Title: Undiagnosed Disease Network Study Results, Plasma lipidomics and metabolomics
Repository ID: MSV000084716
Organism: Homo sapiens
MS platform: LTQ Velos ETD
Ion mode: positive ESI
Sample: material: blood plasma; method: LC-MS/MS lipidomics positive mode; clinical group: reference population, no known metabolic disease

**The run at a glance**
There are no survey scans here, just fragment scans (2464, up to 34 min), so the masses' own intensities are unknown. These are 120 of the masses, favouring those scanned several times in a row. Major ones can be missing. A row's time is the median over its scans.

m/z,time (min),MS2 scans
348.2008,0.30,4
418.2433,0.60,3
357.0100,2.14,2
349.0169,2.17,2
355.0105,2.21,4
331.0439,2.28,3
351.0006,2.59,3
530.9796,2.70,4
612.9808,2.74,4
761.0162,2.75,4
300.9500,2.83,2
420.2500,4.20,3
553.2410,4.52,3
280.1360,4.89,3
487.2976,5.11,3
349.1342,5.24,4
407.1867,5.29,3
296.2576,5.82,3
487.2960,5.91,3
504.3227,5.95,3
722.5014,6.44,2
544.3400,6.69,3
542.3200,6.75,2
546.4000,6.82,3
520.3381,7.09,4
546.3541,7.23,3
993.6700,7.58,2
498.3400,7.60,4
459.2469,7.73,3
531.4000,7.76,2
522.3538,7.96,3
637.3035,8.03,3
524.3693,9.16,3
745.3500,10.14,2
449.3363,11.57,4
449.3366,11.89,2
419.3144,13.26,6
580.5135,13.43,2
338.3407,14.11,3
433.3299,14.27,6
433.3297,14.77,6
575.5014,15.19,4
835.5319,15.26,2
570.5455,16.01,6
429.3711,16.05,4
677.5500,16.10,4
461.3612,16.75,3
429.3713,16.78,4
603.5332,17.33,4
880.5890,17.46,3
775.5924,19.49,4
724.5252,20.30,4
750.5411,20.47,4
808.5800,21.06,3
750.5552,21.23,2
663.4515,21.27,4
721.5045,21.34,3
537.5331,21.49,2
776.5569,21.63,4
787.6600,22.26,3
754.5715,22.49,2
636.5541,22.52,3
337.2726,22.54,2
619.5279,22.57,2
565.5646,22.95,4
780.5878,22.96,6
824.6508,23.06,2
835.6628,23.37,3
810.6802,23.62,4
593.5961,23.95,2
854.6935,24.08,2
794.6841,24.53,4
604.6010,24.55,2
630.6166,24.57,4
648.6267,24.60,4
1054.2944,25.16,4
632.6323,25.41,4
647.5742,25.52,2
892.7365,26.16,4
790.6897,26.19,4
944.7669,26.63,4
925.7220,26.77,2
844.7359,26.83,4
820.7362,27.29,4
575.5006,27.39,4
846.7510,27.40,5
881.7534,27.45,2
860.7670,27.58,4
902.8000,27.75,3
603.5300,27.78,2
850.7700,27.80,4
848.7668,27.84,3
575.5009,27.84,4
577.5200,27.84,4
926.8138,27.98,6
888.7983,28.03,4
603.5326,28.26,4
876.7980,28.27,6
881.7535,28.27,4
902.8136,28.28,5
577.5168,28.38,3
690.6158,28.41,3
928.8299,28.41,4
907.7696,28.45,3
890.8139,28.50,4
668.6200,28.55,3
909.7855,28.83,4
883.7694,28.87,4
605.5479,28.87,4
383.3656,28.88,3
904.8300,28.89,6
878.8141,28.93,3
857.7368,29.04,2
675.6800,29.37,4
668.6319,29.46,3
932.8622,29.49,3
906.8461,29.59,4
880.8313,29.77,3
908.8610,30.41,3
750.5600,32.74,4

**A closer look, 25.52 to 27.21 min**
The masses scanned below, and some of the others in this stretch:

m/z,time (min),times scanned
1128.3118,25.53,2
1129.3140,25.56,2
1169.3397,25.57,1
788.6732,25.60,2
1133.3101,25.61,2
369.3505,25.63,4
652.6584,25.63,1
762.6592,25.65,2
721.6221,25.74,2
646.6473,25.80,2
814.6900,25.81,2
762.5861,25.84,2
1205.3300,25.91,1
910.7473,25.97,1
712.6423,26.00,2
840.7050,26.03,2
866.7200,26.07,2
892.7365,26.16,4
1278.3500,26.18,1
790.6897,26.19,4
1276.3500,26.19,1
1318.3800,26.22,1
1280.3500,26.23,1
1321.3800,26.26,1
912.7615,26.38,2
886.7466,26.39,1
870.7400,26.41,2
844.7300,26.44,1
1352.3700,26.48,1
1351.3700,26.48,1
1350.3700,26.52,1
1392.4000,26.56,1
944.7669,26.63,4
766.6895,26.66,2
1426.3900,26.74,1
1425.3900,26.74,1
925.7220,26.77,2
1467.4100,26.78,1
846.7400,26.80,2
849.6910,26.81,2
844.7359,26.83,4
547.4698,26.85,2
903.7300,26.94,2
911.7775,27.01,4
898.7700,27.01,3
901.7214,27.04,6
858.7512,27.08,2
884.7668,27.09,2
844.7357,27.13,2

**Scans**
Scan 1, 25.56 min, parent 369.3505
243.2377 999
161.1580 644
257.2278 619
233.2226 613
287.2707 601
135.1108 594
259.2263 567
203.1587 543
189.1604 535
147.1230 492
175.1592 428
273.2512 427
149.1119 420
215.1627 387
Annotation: Composition C27H45+; not identified further. A better scan would help confirm this. Much of the strong signal is not assigned to this ion.

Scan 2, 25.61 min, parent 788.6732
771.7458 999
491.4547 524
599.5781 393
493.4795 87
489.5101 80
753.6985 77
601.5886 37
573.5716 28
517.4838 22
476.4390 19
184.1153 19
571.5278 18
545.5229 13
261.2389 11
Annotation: Ion formula probably C49H90NO6+. A better scan would help confirm this. Much of the strong signal is not assigned to this ion.

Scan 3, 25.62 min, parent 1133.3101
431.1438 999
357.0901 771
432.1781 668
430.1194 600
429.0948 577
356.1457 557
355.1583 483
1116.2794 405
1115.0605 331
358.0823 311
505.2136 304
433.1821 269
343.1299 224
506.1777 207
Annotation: Likely siloxane background ion. A better scan would help confirm this. Confidence 0.93.

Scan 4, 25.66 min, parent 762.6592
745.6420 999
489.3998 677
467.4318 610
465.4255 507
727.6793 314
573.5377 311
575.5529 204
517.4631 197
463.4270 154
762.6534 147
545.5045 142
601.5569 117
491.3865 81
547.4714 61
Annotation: Ion formula probably C47H88NO6+. A better scan would help confirm this.

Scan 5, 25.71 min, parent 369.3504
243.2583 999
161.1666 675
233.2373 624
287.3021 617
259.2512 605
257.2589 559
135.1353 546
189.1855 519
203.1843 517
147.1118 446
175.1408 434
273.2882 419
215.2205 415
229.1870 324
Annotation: Ion formula probably C27H45+. A better scan would help confirm this. Much of the strong signal is not assigned to this ion.

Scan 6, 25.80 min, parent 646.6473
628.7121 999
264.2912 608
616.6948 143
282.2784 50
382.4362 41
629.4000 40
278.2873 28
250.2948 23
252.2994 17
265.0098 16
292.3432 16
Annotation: Composition C43H84NO2+; not identified further. A better scan would help confirm this. Much of the strong signal is not assigned to this ion.

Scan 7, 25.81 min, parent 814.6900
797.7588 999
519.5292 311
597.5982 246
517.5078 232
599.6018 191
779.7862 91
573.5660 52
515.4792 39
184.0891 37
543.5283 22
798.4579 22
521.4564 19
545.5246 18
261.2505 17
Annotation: Composition C51H92NO6+; not identified further. A better scan would help confirm this. Much of the strong signal is not assigned to this ion.

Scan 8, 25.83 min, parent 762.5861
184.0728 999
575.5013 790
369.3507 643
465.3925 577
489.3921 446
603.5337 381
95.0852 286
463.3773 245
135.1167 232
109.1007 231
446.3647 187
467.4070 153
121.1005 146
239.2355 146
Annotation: Fragments with one fitting formula: 135.1167 C10H15+, 121.1005 C9H13+, 109.1007 C8H13+, 95.0852 C7H11+.

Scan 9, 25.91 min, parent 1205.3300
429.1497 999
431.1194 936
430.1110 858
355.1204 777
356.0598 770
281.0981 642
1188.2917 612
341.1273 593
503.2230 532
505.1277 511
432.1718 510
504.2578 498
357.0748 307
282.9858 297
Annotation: Likely siloxane background ion. A better scan would help confirm this. Confidence 0.93.

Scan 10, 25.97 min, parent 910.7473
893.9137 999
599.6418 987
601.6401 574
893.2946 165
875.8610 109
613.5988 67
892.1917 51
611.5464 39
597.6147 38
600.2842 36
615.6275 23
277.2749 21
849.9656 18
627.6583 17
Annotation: Ion formula probably C57H100NO7+. A better scan would help confirm this.

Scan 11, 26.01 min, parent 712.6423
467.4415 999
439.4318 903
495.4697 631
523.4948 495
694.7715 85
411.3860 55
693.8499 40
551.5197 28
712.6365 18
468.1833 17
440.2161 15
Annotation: Composition C43H86NO6+; not identified further. A better scan would help confirm this.

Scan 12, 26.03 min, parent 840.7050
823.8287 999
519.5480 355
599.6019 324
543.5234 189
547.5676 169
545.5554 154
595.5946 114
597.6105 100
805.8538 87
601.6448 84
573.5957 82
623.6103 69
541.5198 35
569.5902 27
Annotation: Ion formula probably C53H94NO6+.

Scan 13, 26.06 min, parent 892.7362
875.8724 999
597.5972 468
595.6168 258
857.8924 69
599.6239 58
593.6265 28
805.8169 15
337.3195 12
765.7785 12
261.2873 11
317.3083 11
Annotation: Composition C57H98NO6+; not identified further. A better scan would help confirm this. Much of the strong signal is not assigned to this ion.

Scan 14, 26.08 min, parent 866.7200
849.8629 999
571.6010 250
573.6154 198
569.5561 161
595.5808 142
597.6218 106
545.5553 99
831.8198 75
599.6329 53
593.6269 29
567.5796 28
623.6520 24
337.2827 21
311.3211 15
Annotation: Ion formula probably C55H96NO6+. Much of the strong signal is not assigned to this ion.

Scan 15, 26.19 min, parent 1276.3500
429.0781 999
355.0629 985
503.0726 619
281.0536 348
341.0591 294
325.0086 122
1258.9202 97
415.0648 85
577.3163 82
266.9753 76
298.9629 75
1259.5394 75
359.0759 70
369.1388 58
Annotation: Likely siloxane background ion. A better scan would help confirm this. Confidence 0.93.

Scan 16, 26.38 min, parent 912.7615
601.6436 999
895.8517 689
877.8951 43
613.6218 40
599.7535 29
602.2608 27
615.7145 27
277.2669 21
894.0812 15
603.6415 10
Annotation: Ion formula probably C57H102NO7+. A better scan would help confirm this.

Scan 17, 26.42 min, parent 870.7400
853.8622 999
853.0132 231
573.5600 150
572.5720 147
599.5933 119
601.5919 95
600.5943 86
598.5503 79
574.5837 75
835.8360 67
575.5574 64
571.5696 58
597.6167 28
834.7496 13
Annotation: Ion formula probably C55H98NO6+. The selected precursor is its M+2 isotope peak.

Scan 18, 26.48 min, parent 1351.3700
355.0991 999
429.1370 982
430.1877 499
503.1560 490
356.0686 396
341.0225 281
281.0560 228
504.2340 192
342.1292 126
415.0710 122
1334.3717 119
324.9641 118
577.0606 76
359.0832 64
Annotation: Likely siloxane background ion. A better scan would help confirm this. Confidence 0.93.

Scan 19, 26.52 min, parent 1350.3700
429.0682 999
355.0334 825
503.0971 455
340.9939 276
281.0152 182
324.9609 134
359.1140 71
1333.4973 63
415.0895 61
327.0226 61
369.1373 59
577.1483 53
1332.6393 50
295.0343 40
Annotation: Likely siloxane background ion. A better scan would help confirm this. Confidence 0.93.

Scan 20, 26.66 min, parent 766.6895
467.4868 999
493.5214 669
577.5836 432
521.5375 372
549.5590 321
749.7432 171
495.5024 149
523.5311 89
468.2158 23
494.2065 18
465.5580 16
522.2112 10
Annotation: Composition C47H92NO6+; not identified further. A better scan would help confirm this.

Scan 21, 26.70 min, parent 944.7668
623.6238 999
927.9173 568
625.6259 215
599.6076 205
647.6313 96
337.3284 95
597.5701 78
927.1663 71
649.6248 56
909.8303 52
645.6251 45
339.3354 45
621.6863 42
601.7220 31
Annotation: Ion formula probably C61H102NO6+.

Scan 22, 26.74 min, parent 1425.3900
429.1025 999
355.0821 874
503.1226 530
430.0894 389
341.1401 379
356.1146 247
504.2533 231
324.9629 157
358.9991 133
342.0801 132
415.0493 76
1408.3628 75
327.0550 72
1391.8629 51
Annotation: Likely siloxane background ion. A better scan would help confirm this. Confidence 0.93.

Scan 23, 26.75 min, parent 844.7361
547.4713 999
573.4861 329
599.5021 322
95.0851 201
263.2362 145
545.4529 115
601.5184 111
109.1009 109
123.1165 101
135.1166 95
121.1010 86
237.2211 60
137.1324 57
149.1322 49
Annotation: triacylglycerol; TG 50:4; C53H94O6; [M+NH4]+. Sum composition; the individual chains are not resolved.
Peak assignments:
- 95.0851 C7H11+
- 109.1009 C8H13+
- 121.1010 C9H13+
- 123.1165 C9H15+
- 135.1166 C10H15+
- 137.1324 C10H17+
- 149.1322 C11H17+
- 237.2211 C16H29O+
- 263.2362 C18H31O+
- 547.4713 C35H63O4+
- 573.4861 C37H65O4+
- 599.5021 C39H67O4+
- 601.5184 C39H69O4+

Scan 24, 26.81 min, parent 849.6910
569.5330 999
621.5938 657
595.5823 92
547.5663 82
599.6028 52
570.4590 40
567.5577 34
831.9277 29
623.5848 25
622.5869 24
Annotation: Elutes with scan 23, and the two masses fit one molecule, C53H94O6, as [M+NH4]+ there and [M+Na]+ here. The ion is then C53H94NaO6+.

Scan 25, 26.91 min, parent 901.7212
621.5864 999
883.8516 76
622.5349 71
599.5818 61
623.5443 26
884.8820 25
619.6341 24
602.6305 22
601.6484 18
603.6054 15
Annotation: Composition C57H98NaO6+; not identified further. A better scan would help confirm this.

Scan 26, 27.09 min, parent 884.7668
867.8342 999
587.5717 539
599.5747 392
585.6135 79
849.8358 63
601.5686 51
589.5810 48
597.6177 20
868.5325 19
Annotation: Ion formula probably C56H102NO6+. Much of the strong signal is not assigned to this ion.

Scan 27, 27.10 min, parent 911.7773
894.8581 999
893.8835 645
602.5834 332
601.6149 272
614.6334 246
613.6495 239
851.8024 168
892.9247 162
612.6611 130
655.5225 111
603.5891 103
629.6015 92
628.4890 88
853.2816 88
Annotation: Ion formula probably C57H103N2O6+. This ion alone may not settle the call.

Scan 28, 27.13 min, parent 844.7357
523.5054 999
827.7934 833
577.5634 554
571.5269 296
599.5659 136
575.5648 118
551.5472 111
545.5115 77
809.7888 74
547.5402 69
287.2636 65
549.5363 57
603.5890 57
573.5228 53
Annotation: Ion formula probably C53H98NO6+. A better scan would help confirm this.

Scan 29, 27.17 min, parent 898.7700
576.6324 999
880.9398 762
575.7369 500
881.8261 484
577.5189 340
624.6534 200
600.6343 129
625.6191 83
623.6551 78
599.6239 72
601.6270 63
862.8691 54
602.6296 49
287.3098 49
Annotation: Ion formula probably C57H102NO6+. The selected precursor is its M+2 isotope peak.

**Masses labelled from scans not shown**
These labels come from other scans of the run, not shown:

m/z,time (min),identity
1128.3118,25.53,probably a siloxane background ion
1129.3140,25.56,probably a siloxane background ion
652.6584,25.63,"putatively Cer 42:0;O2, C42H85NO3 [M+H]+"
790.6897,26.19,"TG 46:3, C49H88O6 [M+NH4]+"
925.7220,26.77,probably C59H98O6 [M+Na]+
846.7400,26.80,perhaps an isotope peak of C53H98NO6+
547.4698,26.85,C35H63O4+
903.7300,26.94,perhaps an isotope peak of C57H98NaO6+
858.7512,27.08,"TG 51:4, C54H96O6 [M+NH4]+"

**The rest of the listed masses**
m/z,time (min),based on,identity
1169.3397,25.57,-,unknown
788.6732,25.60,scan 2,tentatively C49H90NO6+ (the spectrum may be mixed)
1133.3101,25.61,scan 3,probably a siloxane background ion
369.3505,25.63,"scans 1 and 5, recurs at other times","probably C27H45+ (the spectrum may be mixed) (perhaps background, or a peak's tail)"
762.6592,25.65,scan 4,tentatively C47H88NO6+
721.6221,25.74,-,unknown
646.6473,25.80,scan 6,probably C43H84NO2+ (the spectrum may be mixed)
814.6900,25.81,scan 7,probably C51H92NO6+ (the spectrum may be mixed)
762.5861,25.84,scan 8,unknown
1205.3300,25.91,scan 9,probably a siloxane background ion
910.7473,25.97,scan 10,tentatively C57H100NO7+
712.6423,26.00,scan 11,probably C43H86NO6+
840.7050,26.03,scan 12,tentatively C53H94NO6+
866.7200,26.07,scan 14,tentatively C55H96NO6+ (the spectrum may be mixed)
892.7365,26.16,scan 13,probably C57H98NO6+ (the spectrum may be mixed)
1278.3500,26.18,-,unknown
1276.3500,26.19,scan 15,probably a siloxane background ion
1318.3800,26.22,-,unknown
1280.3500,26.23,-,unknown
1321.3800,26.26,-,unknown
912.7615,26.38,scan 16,tentatively C57H102NO7+
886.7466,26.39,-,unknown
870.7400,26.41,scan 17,perhaps an isotope peak of C55H98NO6+
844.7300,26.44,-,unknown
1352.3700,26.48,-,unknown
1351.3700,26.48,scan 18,probably a siloxane background ion
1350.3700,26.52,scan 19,probably a siloxane background ion
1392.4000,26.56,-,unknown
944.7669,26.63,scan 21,tentatively C61H102NO6+
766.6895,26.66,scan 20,probably C47H92NO6+
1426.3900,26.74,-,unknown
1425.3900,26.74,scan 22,probably a siloxane background ion
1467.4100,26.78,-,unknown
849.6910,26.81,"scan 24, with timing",probably [M+Na]+ of the molecule that gives 844.7359 (TG 50:4)
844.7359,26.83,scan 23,"TG 50:4, C53H94O6 [M+NH4]+"
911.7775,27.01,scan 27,tentatively C57H103N2O6+
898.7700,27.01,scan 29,perhaps an isotope peak of C57H102NO6+
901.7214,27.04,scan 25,probably C57H98NaO6+
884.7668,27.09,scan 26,tentatively C56H102NO6+ (the spectrum may be mixed)
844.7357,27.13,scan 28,tentatively C53H98NO6+

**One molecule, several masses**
- At 26.83 min, 2 masses probably come from one molecule, TG 50:4 (C53H94O6): 844.7359 [M+NH4]+ and 849.6910 [M+Na]+.